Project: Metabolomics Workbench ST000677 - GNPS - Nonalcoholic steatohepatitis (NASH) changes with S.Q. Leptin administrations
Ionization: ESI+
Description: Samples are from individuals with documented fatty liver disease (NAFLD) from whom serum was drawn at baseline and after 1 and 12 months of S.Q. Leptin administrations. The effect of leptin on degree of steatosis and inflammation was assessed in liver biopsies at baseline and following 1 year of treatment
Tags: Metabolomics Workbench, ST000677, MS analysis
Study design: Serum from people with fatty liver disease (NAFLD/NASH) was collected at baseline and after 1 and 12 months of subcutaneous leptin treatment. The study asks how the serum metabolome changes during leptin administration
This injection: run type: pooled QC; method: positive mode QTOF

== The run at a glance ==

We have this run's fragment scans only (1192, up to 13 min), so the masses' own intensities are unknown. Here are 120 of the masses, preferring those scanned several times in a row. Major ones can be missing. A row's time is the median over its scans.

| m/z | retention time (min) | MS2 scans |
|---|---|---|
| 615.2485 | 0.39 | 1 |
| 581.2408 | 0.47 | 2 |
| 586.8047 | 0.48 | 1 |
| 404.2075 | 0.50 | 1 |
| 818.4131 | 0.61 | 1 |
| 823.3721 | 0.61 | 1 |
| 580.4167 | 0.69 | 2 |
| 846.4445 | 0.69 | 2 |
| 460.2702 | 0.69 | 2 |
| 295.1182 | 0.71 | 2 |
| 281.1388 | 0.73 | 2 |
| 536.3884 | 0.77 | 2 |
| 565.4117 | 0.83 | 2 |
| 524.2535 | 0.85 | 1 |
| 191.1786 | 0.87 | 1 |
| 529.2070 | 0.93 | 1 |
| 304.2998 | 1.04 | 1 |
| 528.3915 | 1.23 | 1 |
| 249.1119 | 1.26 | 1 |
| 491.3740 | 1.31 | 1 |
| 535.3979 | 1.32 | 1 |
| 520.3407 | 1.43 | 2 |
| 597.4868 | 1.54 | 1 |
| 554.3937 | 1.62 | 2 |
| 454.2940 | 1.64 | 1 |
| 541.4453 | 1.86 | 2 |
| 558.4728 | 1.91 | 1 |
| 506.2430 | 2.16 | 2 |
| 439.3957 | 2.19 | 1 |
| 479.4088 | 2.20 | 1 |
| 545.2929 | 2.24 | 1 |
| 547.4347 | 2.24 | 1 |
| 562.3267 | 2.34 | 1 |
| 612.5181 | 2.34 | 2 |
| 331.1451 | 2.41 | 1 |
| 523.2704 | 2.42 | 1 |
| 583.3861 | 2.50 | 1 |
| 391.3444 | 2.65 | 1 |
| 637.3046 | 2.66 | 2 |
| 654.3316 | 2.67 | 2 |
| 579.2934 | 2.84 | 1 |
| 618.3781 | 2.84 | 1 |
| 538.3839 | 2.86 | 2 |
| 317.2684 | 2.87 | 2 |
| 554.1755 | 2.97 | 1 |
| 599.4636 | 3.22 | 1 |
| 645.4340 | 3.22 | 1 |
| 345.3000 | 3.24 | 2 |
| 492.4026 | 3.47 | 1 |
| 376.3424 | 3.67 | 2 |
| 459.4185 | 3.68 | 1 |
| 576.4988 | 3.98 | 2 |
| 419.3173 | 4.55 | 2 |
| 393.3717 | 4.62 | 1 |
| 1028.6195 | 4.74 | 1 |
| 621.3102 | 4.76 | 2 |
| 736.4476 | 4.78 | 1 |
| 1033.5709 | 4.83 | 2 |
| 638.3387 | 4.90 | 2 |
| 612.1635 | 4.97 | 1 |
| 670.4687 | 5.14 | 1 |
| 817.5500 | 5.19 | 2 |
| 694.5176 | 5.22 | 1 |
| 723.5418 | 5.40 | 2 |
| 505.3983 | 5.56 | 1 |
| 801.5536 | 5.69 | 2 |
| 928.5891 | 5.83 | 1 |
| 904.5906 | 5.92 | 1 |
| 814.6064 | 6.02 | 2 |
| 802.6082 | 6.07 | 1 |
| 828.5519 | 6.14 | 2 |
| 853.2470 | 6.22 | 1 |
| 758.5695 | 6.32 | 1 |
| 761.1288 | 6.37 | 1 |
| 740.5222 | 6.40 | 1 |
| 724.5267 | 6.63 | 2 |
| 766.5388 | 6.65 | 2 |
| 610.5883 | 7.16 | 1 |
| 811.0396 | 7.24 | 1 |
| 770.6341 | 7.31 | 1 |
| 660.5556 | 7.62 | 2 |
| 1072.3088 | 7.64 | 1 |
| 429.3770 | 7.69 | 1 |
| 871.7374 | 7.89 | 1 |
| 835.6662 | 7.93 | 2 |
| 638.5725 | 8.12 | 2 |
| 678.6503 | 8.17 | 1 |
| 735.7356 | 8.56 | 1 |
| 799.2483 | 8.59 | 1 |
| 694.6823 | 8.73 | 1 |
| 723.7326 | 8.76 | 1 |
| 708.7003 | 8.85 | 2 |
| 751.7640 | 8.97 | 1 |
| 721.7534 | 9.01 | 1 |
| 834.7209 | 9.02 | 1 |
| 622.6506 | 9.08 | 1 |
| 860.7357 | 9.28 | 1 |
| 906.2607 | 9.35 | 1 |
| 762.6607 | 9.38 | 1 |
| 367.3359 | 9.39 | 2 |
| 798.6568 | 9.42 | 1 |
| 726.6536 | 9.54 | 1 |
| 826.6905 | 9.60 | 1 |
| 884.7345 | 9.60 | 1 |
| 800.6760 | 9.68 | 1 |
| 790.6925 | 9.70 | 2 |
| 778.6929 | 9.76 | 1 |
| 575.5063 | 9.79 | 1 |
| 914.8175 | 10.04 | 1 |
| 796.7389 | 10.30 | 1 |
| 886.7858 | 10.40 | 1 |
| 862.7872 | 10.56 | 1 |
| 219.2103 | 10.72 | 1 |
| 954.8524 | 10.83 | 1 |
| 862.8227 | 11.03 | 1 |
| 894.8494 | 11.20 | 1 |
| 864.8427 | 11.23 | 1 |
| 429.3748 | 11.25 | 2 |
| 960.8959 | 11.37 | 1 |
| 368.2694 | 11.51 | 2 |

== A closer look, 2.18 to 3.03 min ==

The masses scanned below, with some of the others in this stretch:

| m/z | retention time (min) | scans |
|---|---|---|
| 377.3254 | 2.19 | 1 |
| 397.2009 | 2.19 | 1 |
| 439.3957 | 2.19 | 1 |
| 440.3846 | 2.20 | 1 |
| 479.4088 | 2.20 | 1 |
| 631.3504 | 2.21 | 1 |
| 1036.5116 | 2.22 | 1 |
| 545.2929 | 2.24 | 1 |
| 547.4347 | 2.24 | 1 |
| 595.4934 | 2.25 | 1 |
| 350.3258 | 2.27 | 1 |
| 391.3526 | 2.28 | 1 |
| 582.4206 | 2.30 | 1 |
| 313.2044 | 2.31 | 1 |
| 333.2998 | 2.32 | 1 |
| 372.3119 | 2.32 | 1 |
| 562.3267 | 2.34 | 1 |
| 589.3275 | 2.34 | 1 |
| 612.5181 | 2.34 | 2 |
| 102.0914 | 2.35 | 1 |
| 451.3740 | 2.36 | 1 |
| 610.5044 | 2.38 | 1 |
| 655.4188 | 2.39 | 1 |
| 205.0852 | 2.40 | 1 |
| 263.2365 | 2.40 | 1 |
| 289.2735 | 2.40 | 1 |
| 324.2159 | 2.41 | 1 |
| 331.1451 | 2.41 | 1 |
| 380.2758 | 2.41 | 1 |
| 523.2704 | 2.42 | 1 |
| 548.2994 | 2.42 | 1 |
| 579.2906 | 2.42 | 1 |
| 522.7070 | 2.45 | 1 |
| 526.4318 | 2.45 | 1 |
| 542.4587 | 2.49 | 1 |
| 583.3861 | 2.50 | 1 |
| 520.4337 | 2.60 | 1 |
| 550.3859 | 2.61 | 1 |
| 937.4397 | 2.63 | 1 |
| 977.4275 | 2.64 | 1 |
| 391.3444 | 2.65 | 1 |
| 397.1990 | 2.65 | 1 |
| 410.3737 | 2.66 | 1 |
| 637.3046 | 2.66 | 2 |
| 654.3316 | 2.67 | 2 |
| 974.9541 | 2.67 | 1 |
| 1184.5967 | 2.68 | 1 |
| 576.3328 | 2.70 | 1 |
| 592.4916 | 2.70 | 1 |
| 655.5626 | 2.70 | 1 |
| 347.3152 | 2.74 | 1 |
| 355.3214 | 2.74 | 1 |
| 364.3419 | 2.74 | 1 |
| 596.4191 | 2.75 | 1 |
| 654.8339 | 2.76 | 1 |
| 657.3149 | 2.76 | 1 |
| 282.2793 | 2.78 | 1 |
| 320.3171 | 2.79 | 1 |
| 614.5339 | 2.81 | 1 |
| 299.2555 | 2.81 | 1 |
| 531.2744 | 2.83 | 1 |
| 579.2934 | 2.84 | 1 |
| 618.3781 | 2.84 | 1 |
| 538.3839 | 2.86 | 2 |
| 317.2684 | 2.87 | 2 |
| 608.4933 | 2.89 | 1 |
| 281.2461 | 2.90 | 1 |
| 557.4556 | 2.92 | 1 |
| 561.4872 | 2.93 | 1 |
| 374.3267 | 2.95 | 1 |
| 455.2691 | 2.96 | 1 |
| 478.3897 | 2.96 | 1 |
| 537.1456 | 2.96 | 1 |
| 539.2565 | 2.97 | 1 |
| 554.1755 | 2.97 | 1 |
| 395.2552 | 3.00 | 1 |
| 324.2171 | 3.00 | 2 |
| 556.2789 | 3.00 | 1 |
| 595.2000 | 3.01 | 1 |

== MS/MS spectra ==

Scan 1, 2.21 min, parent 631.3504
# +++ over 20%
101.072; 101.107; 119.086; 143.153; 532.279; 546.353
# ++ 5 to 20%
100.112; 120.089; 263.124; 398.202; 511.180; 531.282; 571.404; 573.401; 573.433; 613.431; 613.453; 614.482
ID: Fragments with one fitting formula: 143.153 C8H19N2+, 119.086 C9H11+, 101.107 C5H13N2+, 101.072 C4H9N2O+, 100.112 C6H14N+.

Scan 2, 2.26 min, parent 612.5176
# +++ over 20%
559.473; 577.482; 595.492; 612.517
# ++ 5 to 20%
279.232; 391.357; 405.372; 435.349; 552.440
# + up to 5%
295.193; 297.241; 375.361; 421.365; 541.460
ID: Ion C36H70NO6+, likely [M+NH4]+ of C36H66O6; structure open.
Peak formulas, by exact mass: 612.517 C36H70NO6+ (precursor) | 595.492 C36H67O6+ | 577.482 C36H65O5+ | 559.473 C36H63O4+ | 541.460 C36H61O3+ | 405.372 C27H49O2+ | 391.357 C26H47O2+ | 279.232 C18H31O2+

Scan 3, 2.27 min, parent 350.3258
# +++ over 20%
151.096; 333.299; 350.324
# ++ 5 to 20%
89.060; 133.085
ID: Tentatively 2-[2-(2-tridecoxyethoxy)ethoxy]ethanol, CCCCCCCCCCCCCOCCOCCOCCO or a related isomer (C19H40O4, [M+NH4]+).
Peak formulas, by exact mass: 350.324 C19H44NO4+ (precursor) | 333.299 C19H41O4+ | 151.096 C6H15O4+

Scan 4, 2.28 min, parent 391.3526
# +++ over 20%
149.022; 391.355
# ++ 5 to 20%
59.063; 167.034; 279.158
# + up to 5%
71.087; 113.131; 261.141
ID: Best ion formula, uncertain: C21H47N2O4+. This ion alone may not settle the call.

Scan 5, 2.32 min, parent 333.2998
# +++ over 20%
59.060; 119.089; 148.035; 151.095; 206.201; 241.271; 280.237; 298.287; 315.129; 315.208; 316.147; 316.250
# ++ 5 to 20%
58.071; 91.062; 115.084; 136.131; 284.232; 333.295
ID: Elutes with scan 3, and the two masses fit one molecule, C19H40O4, as [M+NH4]+ there and [M+H]+ here. That would make the ion C19H41O4+.

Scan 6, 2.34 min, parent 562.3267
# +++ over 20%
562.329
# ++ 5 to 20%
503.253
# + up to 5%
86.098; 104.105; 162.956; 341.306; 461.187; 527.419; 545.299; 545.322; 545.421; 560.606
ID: A weak lead: LPC 18:0, C26H54NO7P, [M+K]+.
Peak formulas, by exact mass: 562.329 C26H54KNO7P+ (precursor) | 545.299 C26H51KO7P+ | 503.253 C23H45KO7P+ | 341.306 C21H41O3+ | 162.956 C2H5KO4P+

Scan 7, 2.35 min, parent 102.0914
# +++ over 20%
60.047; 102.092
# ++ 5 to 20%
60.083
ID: Best ion formula, uncertain: C5H12NO+.

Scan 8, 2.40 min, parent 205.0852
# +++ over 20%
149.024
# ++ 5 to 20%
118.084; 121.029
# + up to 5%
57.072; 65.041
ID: Best ion formula, uncertain: C12H13O3+. A better scan would help confirm this.
Peak formulas, by exact mass: 149.024 C8H5O3+

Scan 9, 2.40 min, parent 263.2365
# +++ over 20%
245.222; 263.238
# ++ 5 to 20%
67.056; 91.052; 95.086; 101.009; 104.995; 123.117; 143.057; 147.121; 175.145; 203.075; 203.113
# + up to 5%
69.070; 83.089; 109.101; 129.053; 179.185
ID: Best ion formula, uncertain: C18H31O+. A better scan would help confirm this.

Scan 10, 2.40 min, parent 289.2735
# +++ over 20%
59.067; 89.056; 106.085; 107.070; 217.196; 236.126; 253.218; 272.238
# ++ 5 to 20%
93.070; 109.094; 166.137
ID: Fragments with one fitting formula: 107.070 C4H11O3+.

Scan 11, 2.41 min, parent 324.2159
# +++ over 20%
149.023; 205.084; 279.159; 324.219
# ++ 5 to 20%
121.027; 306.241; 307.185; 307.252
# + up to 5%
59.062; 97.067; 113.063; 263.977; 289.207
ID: Candidate ion formulas, none certain: C18H30NO4+, score 0.34.

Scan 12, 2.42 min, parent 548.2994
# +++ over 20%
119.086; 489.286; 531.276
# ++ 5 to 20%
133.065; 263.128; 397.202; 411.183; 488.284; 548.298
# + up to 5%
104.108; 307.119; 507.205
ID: Fragments with one fitting formula: 119.086 C9H11+. Candidate ion formulas, none certain: C28H47NNaO6S+, score 0.13.

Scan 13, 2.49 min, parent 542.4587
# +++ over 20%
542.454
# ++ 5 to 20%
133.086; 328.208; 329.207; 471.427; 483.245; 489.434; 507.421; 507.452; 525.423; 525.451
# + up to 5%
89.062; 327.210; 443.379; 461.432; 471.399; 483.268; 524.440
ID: Precursor loses H2O + NH3 to 507.421. Fragments with one fitting formula: 133.086 C6H13O3+. Commonly read as 133.086 (polyethylene glycol unit), though other structures fit.

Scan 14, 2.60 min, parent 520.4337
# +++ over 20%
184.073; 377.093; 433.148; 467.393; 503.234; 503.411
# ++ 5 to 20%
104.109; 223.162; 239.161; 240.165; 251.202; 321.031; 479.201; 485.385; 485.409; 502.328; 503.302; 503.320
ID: Best ion formula, uncertain: C32H58NO4+.

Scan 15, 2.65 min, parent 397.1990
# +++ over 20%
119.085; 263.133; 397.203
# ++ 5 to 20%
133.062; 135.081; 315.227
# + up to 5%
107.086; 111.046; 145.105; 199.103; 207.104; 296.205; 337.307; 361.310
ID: Fragments with one fitting formula: 135.081 C9H11O+, 119.085 C9H11+.

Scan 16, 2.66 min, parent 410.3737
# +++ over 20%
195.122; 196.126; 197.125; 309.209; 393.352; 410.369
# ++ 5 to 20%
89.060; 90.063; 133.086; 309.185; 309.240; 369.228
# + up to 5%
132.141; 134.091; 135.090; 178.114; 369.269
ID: Fragments with one fitting formula: 133.086 C6H13O3+, 89.060 C4H9O2+. Commonly read as 133.086 (polyethylene glycol unit), though other structures fit.

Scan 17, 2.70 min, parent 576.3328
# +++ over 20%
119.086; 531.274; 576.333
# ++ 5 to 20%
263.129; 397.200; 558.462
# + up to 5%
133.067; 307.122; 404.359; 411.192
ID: Precursor loses C2H7N to 531.274. Fragments with one fitting formula: 119.086 C9H11+.

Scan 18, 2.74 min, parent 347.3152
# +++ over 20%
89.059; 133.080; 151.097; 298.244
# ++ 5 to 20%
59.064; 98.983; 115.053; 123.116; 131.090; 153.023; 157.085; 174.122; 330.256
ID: Ion formula C20H43O4+; adduct and structure open. A better scan would help confirm this.

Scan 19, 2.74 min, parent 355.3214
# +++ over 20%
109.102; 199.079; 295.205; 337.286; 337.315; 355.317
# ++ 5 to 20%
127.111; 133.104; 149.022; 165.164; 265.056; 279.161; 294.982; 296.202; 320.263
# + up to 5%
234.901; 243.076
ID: Best ion formula, uncertain: C22H43O3+.

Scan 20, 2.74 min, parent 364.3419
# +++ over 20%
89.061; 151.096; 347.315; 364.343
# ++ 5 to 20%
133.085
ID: [M+NH4]+ of C20H42O4; probably 2-[2-(2-tetradecoxyethoxy)ethoxy]ethanol, CCCCCCCCCCCCCCOCCOCCOCCO or a near isomer. Class: Organooxygen compounds.
Peak formulas, by exact mass: 364.343 C20H46NO4+ (precursor) | 347.315 C20H43O4+ | 151.096 C6H15O4+

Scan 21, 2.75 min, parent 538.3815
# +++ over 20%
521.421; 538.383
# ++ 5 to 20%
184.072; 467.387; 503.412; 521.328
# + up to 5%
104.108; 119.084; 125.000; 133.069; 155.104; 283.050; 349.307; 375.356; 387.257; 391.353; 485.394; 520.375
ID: Fragments with one fitting formula: 119.084 C9H11+, 104.108 C5H14NO+.

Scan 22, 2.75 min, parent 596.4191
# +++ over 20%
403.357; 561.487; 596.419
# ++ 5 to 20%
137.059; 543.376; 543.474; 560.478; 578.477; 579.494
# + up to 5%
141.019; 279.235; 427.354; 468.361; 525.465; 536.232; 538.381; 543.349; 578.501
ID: Best ion formula, uncertain: C33H58NO8+. A better scan would help confirm this.
Peak formulas, by exact mass: 596.419 C33H58NO8+ (precursor) | 543.376 C29H53NO8+• | 403.357 C27H47O2+ | 137.059 C8H9O2+

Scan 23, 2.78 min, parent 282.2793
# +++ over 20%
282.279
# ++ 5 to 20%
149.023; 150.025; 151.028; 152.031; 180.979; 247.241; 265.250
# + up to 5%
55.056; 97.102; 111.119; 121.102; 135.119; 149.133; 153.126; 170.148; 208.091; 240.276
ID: Best ion formula, uncertain: C18H36NO+. A better scan would help confirm this.

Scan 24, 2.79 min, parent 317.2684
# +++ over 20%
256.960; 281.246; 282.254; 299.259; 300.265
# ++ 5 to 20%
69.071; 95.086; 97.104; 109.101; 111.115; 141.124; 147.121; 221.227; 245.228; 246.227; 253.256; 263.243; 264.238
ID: Ion C18H37O4+, likely [M+H]+ of C18H36O4; structure open. Class: Fatty Acyls.
Peak formulas, by exact mass: 299.259 C18H35O3+ | 281.246 C18H33O2+ | 221.227 C16H29+ | 109.101 C8H13+ | 95.086 C7H11+ | 69.071 C5H9+
Possible structures for C18H36O4 [M+H]+ (probability): 9,10-Dihydroxystearic acid, CCCCCCCCC(O)C(O)CCCCCCCC(=O)O (25%) | 9,18-dihydroxyoctadecanoic acid, O=C(O)CCCCCCCC(O)CCCCCCCCCO (17%) | 10,18-dihydroxyoctadecanoic acid, O=C(O)CCCCCCCCC(O)CCCCCCCCO (6%) | 10,11-dihydroxy stearic acid, CCCCCCCC(O)C(O)CCCCCCCCC(=O)O (4%) | something else (48%)

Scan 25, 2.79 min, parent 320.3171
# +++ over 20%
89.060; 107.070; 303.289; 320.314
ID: Tentatively 2-(2-tetradecoxyethoxy)ethanol, CCCCCCCCCCCCCCOCCOCCO or a related isomer (C18H38O3, [M+NH4]+).
Peak formulas, by exact mass: 320.314 C18H42NO3+ (precursor) | 303.289 C18H39O3+ | 107.070 C4H11O3+

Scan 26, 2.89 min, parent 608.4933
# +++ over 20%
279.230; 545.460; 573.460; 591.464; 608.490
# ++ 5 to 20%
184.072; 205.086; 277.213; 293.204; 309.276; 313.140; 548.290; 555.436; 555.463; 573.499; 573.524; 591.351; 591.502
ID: Precursor loses NH3 to 591.464.

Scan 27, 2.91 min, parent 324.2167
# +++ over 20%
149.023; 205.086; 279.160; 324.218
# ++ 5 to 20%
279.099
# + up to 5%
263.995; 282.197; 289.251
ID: Ion formula C18H30NO4+; adduct and structure open. A better scan would help confirm this.
Peak formulas, by exact mass: 324.218 C18H30NO4+ (precursor) | 279.160 C16H23O4+ | 149.023 C8H5O3+

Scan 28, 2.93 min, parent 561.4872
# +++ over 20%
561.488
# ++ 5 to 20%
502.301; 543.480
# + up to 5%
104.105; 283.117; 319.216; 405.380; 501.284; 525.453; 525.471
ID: Best ion formula, uncertain: C36H65O4+. A better scan would help confirm this.

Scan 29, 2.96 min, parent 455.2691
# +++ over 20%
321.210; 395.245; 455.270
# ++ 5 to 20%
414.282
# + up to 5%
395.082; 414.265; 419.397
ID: Candidate ion formulas, none certain: C21H45O6P2+, score 0.30.

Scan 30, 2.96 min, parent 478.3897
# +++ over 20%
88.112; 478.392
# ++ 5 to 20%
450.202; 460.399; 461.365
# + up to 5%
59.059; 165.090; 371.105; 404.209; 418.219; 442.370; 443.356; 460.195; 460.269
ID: Ion formula C29H52NO4+; adduct and structure open. A better scan would help confirm this.
Peak formulas, by exact mass: 478.392 C29H52NO4+ (precursor) | 88.112 C5H14N+

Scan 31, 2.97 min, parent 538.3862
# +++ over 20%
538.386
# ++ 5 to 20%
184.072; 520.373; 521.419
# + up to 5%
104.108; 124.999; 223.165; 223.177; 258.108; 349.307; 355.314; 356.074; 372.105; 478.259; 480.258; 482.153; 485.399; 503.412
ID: Lipid: LPC 19:0 (C27H56NO7P, [M+H]+).
Peak formulas, by exact mass: 538.386 C27H57NO7P+ (precursor) | 520.373 C27H55NO6P+ | 124.999 C2H6O4P+ | 104.108 C5H14NO+

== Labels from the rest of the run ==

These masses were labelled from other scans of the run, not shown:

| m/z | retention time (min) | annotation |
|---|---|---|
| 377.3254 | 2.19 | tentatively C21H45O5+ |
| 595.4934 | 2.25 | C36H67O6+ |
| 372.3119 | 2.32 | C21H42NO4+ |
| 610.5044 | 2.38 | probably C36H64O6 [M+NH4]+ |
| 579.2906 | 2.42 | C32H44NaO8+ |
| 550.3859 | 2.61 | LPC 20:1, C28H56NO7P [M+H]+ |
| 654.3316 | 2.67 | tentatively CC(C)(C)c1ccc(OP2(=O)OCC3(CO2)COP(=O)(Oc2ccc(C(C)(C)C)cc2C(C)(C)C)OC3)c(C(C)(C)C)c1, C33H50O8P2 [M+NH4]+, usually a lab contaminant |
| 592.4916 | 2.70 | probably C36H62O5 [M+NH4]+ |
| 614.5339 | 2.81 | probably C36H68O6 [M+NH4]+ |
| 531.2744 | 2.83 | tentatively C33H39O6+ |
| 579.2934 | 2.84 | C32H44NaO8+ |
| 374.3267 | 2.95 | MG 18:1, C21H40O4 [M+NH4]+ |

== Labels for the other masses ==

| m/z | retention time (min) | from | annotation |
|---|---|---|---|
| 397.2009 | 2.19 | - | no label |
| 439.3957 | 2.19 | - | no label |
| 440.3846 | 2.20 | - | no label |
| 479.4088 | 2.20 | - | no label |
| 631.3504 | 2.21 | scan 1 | no label |
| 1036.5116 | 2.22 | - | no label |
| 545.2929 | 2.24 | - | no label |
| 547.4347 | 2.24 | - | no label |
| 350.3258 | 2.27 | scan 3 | tentatively 2-[2-(2-tridecoxyethoxy)ethoxy]ethanol or an isomer, C19H40O4 [M+NH4]+, usually a lab contaminant |
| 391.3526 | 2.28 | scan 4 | tentatively C21H47N2O4+ |
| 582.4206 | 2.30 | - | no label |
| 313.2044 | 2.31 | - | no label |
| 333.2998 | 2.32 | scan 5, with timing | probably [M+H]+ of the molecule that gives 350.3258 (tentatively 2-[2-(2-tridecoxyethoxy)ethoxy]ethanol or an isomer), usually a lab contaminant |
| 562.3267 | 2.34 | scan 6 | tentatively LPC 18:0, C26H54NO7P [M+K]+ |
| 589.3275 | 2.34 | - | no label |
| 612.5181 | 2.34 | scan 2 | probably C36H66O6 [M+NH4]+ |
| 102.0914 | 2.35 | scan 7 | tentatively C5H12NO+ |
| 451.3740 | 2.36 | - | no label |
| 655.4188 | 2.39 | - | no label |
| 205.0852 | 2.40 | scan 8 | tentatively C12H13O3+ |
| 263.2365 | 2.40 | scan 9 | tentatively C18H31O+ |
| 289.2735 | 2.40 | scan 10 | no label |
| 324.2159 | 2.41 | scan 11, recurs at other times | no label (perhaps background, or a peak's tail) |
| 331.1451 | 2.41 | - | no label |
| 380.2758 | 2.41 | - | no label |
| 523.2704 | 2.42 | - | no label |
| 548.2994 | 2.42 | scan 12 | no label |
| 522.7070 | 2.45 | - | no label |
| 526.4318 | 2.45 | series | probably an ethoxylated polymer, one of a series 44.026 Da apart in neutral mass |
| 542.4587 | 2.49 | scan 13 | no label |
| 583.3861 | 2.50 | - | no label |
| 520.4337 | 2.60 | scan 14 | tentatively C32H58NO4+ |
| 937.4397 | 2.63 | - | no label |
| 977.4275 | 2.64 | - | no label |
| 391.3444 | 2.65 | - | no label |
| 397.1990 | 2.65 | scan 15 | no label |
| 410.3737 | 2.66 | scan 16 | no label |
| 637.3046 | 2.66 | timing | probably [M+H]+ of the molecule that gives 654.3316 (C33H50O8P2), usually a lab contaminant |
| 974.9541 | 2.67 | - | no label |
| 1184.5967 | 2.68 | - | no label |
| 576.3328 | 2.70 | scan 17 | no label |
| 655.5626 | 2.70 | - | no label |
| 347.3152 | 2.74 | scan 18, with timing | probably [M+H]+ of the molecule that gives 364.3419 (likely 2-[2-(2-tetradecoxyethoxy)ethoxy]ethanol or an isomer), usually a lab contaminant |
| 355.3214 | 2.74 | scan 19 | tentatively C22H43O3+ |
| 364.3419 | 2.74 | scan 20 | likely 2-[2-(2-tetradecoxyethoxy)ethoxy]ethanol or an isomer, C20H42O4 [M+NH4]+, usually a lab contaminant |
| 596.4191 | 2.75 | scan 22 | tentatively C33H58NO8+ |
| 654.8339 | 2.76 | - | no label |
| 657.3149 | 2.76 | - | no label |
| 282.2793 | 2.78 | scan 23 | tentatively C18H36NO+ |
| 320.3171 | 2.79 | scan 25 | tentatively 2-(2-tetradecoxyethoxy)ethanol or an isomer, C18H38O3 [M+NH4]+, usually a lab contaminant |
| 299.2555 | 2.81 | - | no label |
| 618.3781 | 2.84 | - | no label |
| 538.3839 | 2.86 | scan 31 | LPC 19:0, C27H56NO7P [M+H]+ |
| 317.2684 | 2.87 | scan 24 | probably C18H36O4 [M+H]+ |
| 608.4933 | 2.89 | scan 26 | no label |
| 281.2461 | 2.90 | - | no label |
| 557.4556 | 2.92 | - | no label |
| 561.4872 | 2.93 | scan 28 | tentatively C36H65O4+ |
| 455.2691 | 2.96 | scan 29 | no label |
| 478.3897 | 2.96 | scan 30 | probably C29H52NO4+ |
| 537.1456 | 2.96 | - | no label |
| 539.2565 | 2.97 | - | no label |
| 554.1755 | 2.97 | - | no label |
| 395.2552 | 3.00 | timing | probably [M+K]+ of the molecule that gives 374.3267 (MG 18:1) |
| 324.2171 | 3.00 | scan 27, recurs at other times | probably C18H30NO4+ (perhaps background, or a peak's tail) |
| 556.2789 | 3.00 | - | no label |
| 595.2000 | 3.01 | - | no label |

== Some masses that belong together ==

- At 2.27 min, 2 masses probably come from one molecule, tentatively 2-[2-(2-tridecoxyethoxy)ethoxy]ethanol or an isomer (C19H40O4), usually a lab contaminant: 350.3258 [M+NH4]+ and 333.2998 [M+H]+.
- At 2.67 min, 2 masses probably come from one molecule, tentatively CC(C)(C)c1ccc(OP2(=O)OCC3(CO2)COP(=O)(Oc2ccc(C(C)(C)C)cc2C(C)(C)C)OC3)c(C(C)(C)C)c1 (C33H50O8P2), usually a lab contaminant: 654.3316 [M+NH4]+ and 637.3046 [M+H]+.
- At 2.74 min, 2 masses probably come from one molecule, likely 2-[2-(2-tetradecoxyethoxy)ethoxy]ethanol or an isomer (C20H42O4), usually a lab contaminant: 364.3419 [M+NH4]+ and 347.3152 [M+H]+.
- At 2.95 min, 2 masses probably come from one molecule, MG 18:1 (C21H40O4): 374.3267 [M+NH4]+ and 395.2552 [M+K]+.